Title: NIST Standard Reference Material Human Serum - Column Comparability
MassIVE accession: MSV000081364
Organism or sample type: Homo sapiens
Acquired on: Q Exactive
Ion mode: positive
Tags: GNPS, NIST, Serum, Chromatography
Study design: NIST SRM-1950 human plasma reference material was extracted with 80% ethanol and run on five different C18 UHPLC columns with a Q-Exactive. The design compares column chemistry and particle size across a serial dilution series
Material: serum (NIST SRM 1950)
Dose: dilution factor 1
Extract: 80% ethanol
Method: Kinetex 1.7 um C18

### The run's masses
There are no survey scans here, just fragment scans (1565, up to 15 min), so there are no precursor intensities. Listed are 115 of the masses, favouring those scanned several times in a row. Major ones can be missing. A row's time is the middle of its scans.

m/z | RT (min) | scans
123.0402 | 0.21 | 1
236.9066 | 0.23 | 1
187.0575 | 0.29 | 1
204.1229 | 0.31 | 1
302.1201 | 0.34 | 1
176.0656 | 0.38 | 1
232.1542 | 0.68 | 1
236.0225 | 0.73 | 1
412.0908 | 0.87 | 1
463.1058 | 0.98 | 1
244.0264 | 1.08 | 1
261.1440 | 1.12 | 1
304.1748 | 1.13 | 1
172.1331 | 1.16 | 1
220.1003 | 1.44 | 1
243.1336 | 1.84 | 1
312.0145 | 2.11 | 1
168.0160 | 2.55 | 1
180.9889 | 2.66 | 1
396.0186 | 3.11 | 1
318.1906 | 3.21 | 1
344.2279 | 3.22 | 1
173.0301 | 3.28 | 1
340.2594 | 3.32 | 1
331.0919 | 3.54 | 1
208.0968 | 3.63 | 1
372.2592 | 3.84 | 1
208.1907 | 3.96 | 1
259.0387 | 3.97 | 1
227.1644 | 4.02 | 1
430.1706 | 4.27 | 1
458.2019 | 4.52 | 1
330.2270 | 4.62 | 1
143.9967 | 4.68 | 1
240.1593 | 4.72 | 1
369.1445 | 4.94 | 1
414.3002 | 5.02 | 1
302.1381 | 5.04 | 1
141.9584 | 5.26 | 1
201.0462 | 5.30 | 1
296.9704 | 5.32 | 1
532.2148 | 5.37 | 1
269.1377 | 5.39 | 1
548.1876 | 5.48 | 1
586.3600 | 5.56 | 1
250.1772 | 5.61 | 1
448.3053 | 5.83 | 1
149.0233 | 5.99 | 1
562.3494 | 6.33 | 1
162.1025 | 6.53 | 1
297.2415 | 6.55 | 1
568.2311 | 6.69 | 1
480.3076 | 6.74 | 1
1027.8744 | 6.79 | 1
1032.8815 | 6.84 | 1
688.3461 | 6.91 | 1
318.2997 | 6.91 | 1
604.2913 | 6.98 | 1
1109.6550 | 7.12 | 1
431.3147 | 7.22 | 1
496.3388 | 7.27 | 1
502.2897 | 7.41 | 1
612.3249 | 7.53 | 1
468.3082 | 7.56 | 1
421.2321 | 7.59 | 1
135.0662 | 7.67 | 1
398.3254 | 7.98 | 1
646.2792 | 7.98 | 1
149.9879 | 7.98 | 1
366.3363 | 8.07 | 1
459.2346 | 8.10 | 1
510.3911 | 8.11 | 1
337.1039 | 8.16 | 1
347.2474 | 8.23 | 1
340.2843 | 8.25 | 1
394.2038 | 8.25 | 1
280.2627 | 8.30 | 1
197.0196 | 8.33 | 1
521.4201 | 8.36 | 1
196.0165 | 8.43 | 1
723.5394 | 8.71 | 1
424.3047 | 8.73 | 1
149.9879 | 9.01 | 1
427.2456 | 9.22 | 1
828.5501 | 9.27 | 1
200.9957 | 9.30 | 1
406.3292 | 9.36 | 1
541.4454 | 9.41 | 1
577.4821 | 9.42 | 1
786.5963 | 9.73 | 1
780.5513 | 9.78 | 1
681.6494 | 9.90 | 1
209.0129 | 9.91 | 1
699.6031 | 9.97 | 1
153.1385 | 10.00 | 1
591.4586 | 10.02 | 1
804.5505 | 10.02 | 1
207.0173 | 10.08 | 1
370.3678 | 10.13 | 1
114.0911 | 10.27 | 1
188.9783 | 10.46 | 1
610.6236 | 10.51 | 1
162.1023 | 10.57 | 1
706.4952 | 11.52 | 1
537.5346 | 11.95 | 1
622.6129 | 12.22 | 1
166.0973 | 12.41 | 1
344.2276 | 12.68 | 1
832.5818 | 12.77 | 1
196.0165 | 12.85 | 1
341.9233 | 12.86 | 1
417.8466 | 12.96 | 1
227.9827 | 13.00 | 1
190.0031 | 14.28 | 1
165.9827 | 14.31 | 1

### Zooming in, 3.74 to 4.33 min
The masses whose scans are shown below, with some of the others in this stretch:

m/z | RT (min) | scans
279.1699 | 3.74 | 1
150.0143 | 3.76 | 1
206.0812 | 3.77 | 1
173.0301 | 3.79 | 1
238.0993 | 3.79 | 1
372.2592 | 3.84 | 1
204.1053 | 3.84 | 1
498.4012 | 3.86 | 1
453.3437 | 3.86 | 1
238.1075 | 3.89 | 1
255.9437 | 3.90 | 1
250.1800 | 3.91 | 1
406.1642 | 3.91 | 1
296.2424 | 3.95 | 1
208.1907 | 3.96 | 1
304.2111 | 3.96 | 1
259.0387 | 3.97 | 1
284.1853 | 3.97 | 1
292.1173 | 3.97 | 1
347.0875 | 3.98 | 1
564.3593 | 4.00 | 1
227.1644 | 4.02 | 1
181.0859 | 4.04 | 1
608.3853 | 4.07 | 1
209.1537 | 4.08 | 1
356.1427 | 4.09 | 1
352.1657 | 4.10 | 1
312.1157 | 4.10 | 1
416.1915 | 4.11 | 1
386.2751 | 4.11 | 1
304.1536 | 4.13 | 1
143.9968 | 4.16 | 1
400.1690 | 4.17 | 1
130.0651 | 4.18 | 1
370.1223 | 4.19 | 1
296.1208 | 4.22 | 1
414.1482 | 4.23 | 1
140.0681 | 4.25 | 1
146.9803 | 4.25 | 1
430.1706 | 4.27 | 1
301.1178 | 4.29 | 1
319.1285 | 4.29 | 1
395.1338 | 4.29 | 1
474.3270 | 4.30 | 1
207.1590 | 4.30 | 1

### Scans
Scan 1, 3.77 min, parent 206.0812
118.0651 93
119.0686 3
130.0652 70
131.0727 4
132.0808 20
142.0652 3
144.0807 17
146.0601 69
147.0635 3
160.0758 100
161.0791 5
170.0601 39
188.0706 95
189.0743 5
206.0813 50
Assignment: Level 2: Indolelactic acid | C11H11NO3 | [M+H]+ | O=C(O)C(O)Cc1c[nH]c2ccccc12. Class: Indoles and derivatives.

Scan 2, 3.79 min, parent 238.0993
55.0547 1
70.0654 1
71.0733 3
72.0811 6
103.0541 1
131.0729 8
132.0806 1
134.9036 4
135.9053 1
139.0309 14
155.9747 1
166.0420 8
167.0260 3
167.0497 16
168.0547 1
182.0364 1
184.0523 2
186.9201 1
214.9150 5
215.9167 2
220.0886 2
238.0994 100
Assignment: Ion formula C13H17ClNO+; adduct and structure open. (p = 1.00) Class: Oxazinanes.

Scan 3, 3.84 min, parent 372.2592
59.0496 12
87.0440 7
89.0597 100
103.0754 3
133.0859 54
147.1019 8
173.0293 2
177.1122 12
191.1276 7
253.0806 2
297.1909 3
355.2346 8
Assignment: Fragments: 177.1122 C8H17O4+, 133.0859 C6H13O3+, 89.0597 C4H9O2+, 59.0496 C3H7O+. C16H38NO8+; most likely C16H34O8 as [M+NH4]+. No structure assigned. (p = 0.99). Class: Organooxygen compounds.
Chance of each structure for C16H34O8 [M+NH4]+: 8% COCCOCCOCCOCCOCCOCCOCCOC; 6% CC(O)COC(C)COCCOCCOCCOCCOCCO (in silico); 4% OCCCOCCOCCOCCOCCOCCOCCCO; 82% none of these

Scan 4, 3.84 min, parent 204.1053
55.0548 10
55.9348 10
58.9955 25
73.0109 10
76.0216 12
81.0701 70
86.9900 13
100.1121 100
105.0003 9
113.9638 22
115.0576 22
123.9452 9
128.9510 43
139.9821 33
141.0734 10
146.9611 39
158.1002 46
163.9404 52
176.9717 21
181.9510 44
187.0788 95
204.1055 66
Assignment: C9H18NO2S+; most likely C9H17NO2S as [M+H]+. No structure assigned. (p = 0.99). Class: Carboxylic acids and derivatives.
Chance of each structure for C9H17NO2S [M+H]+: 22% 2-pentyl-1,3-thiazolidine-4-carboxylic acid, CCCCCC1NC(C(=O)O)CS1; 22% 2-pentan-2-yl-1,3-thiazolidine-4-carboxylic acid, CCCC(C)C1NC(C(=O)O)CS1; 3% CC(C)CCC1NC(C(=O)O)CS1 (in silico); 53% none of these

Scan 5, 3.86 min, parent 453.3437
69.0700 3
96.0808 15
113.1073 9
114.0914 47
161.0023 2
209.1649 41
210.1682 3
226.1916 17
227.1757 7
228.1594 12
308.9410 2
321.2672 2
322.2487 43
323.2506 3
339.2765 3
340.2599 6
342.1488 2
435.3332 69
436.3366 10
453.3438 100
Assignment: Assigned product ions: 435.3332 C24H43N4O3+, 322.2487 C18H32N3O2+, 209.1649 C12H21N2O+, 114.0914 C6H12NO+. Ion formula C24H45N4O4+; adduct and structure open. (p = 0.99) Class: Lactams.

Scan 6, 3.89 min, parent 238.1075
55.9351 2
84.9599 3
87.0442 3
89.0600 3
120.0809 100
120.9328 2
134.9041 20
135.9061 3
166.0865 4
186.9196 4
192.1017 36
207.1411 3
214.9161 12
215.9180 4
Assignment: Fragment formulas: 192.1017 C11H14NO2+, 166.0865 C9H12NO2+, 120.0809 C8H10N+. C12H16NO4+; most likely C12H15NO4 as [M+H]+. No structure assigned. (p = 0.96). Class: Carboxylic acids and derivatives.
Chance of each structure for C12H15NO4 [M+H]+: 27% N-lactoyl-phenylalanine, CC(O)C(=O)NC(Cc1ccccc1)C(=O)O; 73% none of these

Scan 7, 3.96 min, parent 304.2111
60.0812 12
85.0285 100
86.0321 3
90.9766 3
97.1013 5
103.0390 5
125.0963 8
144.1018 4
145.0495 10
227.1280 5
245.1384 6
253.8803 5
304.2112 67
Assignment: CAR 8:0;O, C15H29NO5, [M+H]+; acylcarnitine by its class-specific fragments. The places of the oxygens and of any double bond are not determined.

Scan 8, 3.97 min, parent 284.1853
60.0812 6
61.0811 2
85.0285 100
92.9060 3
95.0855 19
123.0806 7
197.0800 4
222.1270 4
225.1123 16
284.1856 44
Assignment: Level 3: CAR 8:2 | C15H25NO4 | [M+H]+.

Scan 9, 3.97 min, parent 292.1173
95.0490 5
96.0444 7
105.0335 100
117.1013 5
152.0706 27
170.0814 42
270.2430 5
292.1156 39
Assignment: Fragment formulas: 170.0814 C8H12NO3+, 152.0706 C8H10NO2+, 105.0335 C7H5O+, 96.0444 C5H6NO+, 95.0490 C6H7O+. Ion formula C15H18NO5+; adduct and structure open. (p = 1.00) Class: Benzene and substituted derivatives.

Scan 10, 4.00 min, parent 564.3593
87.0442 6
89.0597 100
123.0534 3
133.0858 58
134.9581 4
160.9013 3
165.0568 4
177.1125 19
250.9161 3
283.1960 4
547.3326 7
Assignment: Fragments: 133.0858 C6H13O3+, 89.0597 C4H9O2+. C24H50O13, [M+NH4]+: dodecaethylene glycol or an isomer (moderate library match). OCCOCCOCCOCCOCCOCCOCCOCCOCCOCCOCCOCCO. Belongs to Organooxygen compounds.

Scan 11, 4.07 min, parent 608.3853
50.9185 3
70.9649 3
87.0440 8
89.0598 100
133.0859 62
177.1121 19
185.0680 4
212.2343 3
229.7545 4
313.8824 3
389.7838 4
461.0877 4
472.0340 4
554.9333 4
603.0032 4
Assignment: Assigned product ions: 177.1121 C8H17O4+, 133.0859 C6H13O3+, 89.0598 C4H9O2+, 87.0440 C4H7O2+. HO-PEG13-OH, OCCOCCOCCOCCOCCOCCOCCOCCOCCOCCOCCOCCOCCO; C26H54O14, [M+NH4]+. No standard was run. (p = 0.95). Class: Organooxygen compounds.
Chance of each structure for C26H54O14 [M+NH4]+: 95% HO-PEG13-OH, OCCOCCOCCOCCOCCOCCOCCOCCOCCOCCOCCOCCOCCO; 5% none of these

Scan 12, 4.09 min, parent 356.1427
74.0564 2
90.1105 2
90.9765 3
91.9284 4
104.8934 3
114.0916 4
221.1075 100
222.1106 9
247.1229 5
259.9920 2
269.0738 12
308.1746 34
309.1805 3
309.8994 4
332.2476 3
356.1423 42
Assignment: C19H22N3O2S+; most likely C19H21N3O2S as [M+H]+. No structure assigned. (p = 0.97). Class: Benzothiazepines.
Chance of each structure for C19H21N3O2S [M+H]+: 22% O=S1c2ccccc2N=C(N2CCN(CCO)CC2)c2ccccc21 (in silico); 78% none of these

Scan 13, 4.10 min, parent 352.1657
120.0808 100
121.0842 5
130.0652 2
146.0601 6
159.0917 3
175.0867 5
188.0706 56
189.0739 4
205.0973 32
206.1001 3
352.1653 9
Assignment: Fragments: 205.0973 C11H13N2O2+, 188.0706 C11H10NO2+, 146.0601 C9H8NO+, 120.0808 C8H10N+. [M+H]+, C20H21N3O3, C(N)(Cc1ccccc1)C(=O)NC(Cc1c[nH]c2ccccc12)C(=O)O, H-phe-trp-oh [level 2]. (Organic acids and derivatives > Carboxylic acids and derivatives)

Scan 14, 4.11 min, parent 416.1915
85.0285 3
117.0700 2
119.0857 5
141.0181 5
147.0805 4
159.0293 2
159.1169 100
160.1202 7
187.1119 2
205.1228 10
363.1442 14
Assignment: Fragment formulas: 363.1442 C19H23O7+, 205.1228 C13H17O2+, 159.1169 C12H15+, 147.0805 C10H11O+, 141.0181 C6H5O4+, 119.0857 C9H11+. C19H30NO9+; most likely C19H26O9 as [M+NH4]+. No structure assigned. (p = 0.99)

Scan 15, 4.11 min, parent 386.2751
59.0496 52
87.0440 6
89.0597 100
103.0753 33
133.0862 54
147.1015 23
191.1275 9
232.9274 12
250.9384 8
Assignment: C17H40NO8+; most likely C17H36O8 as [M+NH4]+. No structure assigned. (p = 0.98) Class: Organooxygen compounds.

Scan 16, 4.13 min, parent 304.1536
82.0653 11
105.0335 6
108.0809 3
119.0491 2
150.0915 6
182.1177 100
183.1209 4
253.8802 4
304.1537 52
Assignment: Losses: C7H6O2 (benzoic acid) to 182.1177. Marker ions: 105.0335 benzoyl. Putatively Cocaine (C17H21NO4, [M+H]+): COC(=O)C1C(OC(=O)c2ccccc2)CC2CCC1N2C. Class: Benzenoids / Benzene and substituted derivatives.

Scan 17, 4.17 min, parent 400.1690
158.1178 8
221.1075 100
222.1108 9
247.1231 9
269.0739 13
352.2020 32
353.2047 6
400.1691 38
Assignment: Fragment formulas: 352.2020 C21H26N3O2+, 269.0739 C15H13N2OS+, 221.1075 C15H13N2+. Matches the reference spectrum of Quetiapine Sulfoxide. Formula C21H25N3O3S, ion [M+H]+, structure [O-][S+]1c2ccccc2N=C(N2CCN(CCOCCO)CC2)c2ccccc21. Belongs to Organoheterocyclic compounds / Benzothiazepines.

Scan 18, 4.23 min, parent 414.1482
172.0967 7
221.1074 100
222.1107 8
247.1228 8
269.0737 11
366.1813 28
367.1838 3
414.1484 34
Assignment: Assigned product ions: 366.1813 C21H24N3O3+, 269.0737 C15H13N2OS+, 247.1228 C17H15N2+, 221.1074 C15H13N2+, 172.0967 C8H14NO3+. C21H24N3O4S+; most likely C21H23N3O4S as [M+H]+. No structure assigned. (p = 0.98). Class: Benzothiazepines.
Chance of each structure for C21H23N3O4S [M+H]+: 20% O=C(O)COCCN1CCN(C2=Nc3ccccc3S(=O)c3ccccc32)CC1 (in silico); 80% none of these

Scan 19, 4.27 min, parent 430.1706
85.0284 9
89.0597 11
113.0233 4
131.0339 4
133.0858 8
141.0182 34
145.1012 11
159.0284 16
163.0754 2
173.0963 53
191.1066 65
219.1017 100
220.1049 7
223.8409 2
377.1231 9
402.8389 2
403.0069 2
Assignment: C19H28NO10+; most likely C19H24O10 as [M+NH4]+. No structure assigned. (p = 0.98).
Chance of each structure for C19H24O10 [M+NH4]+: 14% CC(Cc1ccc(C(C)C(=O)OC2OC(C(=O)O)C(O)C(O)C2O)cc1)C(=O)O; 4% CC(Cc1ccc(C(C)C(=O)O)cc1)C(=O)OC1OC(C(=O)O)C(O)C(O)C1O (in silico); 82% none of these

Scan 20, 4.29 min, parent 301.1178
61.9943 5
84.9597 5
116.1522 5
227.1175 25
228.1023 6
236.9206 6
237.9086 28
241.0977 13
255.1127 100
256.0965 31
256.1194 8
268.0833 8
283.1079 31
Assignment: Peaks explained: 283.1079 C16H15N2O3+, 256.0965 C15H14NO3+, 255.1127 C15H15N2O2+. Ion formula C16H17N2O4+; adduct and structure open. (p = 1.00)

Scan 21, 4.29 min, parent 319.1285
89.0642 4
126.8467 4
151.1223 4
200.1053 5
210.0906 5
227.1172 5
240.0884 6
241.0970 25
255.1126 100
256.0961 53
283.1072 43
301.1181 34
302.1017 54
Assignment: C16H19N2O5+; most likely C16H18N2O5 as [M+H]+. No structure assigned. (p = 0.88).
Chance of each structure for C16H18N2O5 [M+H]+: 16% C=CC1=C(C)C(=O)NC1=CC1(O)NC(=O)C(CCC(=O)O)=C1C; 15% C=CC1=C(C)C(=O)NC1(O)C=C1NC(=O)C(CCC(=O)O)=C1C; 12% C=CC1=C(C)C(O)(C=C2NC(=O)C(CCC(=O)O)=C2C)NC1=O; 12% C=CC1=C(C)C(=CC2(O)NC(=O)C(CCC(=O)O)=C2C)NC1=O; 45% none of these

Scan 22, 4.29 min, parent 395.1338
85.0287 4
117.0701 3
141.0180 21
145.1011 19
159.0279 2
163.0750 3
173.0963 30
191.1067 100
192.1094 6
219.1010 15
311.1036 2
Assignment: Appears at about the same time as scan 19, and together they fit one molecule, C19H24O10, as [M+NH4]+ there and [M+H-H2O]+ here. That would make the ion C19H23O9+.
Chance of each structure for C19H24O10 [M+H-H2O]+: 30% CC(Cc1ccc(C(C)C(=O)OC2OC(C(=O)O)C(O)C(O)C2O)cc1)C(=O)O; 70% none of these

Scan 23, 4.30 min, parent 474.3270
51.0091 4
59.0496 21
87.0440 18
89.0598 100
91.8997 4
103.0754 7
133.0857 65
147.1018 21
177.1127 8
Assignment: Fragments: 133.0857 C6H13O3+, 89.0598 C4H9O2+. C21H48NO10+; most likely C21H44O10 as [M+NH4]+. No structure assigned. (p = 0.99). Class: Organooxygen compounds.
Chance of each structure for C21H44O10 [M+NH4]+: 12% CCOCCOCCOCCOCCOCCOCCOCCOCCOCCOC; 88% none of these

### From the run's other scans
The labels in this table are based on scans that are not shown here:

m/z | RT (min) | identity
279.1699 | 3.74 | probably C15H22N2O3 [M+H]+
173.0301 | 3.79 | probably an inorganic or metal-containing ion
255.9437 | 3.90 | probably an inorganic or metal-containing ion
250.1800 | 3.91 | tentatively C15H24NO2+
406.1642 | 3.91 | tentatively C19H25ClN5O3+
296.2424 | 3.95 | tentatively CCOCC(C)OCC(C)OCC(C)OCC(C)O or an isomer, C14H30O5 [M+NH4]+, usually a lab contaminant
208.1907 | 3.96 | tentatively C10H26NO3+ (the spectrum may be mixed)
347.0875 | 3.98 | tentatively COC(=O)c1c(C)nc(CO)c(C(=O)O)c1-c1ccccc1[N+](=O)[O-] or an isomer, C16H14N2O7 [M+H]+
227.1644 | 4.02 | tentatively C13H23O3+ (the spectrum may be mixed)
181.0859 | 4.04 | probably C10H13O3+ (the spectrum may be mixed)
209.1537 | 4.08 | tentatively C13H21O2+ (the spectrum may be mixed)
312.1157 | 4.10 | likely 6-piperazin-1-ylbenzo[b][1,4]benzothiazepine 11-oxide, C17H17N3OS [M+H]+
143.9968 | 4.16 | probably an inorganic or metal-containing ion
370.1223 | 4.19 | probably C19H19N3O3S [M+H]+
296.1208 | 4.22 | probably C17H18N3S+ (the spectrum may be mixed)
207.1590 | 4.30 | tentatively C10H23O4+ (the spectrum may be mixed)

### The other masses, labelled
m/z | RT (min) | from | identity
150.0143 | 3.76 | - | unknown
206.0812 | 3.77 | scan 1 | putatively Indolelactic acid, C11H11NO3 [M+H]+
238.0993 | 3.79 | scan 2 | C13H17ClNO+
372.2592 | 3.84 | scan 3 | probably C16H34O8 [M+NH4]+
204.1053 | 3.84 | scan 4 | probably C9H17NO2S [M+H]+
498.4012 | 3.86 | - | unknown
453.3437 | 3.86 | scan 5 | C24H45N4O4+
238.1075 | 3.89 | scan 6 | probably C12H15NO4 [M+H]+
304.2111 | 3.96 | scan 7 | CAR 8:0;O, C15H29NO5 [M+H]+
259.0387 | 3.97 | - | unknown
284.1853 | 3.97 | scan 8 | CAR 8:2, C15H25NO4 [M+H]+
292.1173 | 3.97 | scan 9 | C15H18NO5+
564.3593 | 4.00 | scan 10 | tentatively dodecaethylene glycol or an isomer, C24H50O13 [M+NH4]+, usually a lab contaminant
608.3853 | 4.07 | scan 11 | HO-PEG13-OH, C26H54O14 [M+NH4]+, usually a lab contaminant
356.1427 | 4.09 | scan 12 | probably C19H21N3O2S [M+H]+
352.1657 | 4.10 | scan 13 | putatively H-phe-trp-oh, C20H21N3O3 [M+H]+
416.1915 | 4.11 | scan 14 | probably C19H26O9 [M+NH4]+
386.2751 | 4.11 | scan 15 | probably C17H36O8 [M+NH4]+
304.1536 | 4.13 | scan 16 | putatively Cocaine, C17H21NO4 [M+H]+
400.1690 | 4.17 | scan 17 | putatively Quetiapine Sulfoxide, C21H25N3O3S [M+H]+
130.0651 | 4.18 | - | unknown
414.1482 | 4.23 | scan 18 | probably C21H23N3O4S [M+H]+
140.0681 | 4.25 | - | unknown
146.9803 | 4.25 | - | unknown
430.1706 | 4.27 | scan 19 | probably C19H24O10 [M+NH4]+
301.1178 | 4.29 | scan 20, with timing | probably [M+H-H2O]+ of the molecule that gives 319.1285 (C16H18N2O5)
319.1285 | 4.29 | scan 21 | probably C16H18N2O5 [M+H]+
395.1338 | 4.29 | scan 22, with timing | probably [M+H-H2O]+ of the molecule that gives 430.1706 (C19H24O10)
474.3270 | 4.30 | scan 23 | probably C21H44O10 [M+NH4]+

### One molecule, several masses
- At 4.27 min, 2 masses probably come from one molecule, C19H24O10: 430.1706 [M+NH4]+ and 395.1338 [M+H-H2O]+.
- At 4.29 min, 2 masses probably come from one molecule, C16H18N2O5: 319.1285 [M+H]+ and 301.1178 [M+H-H2O]+.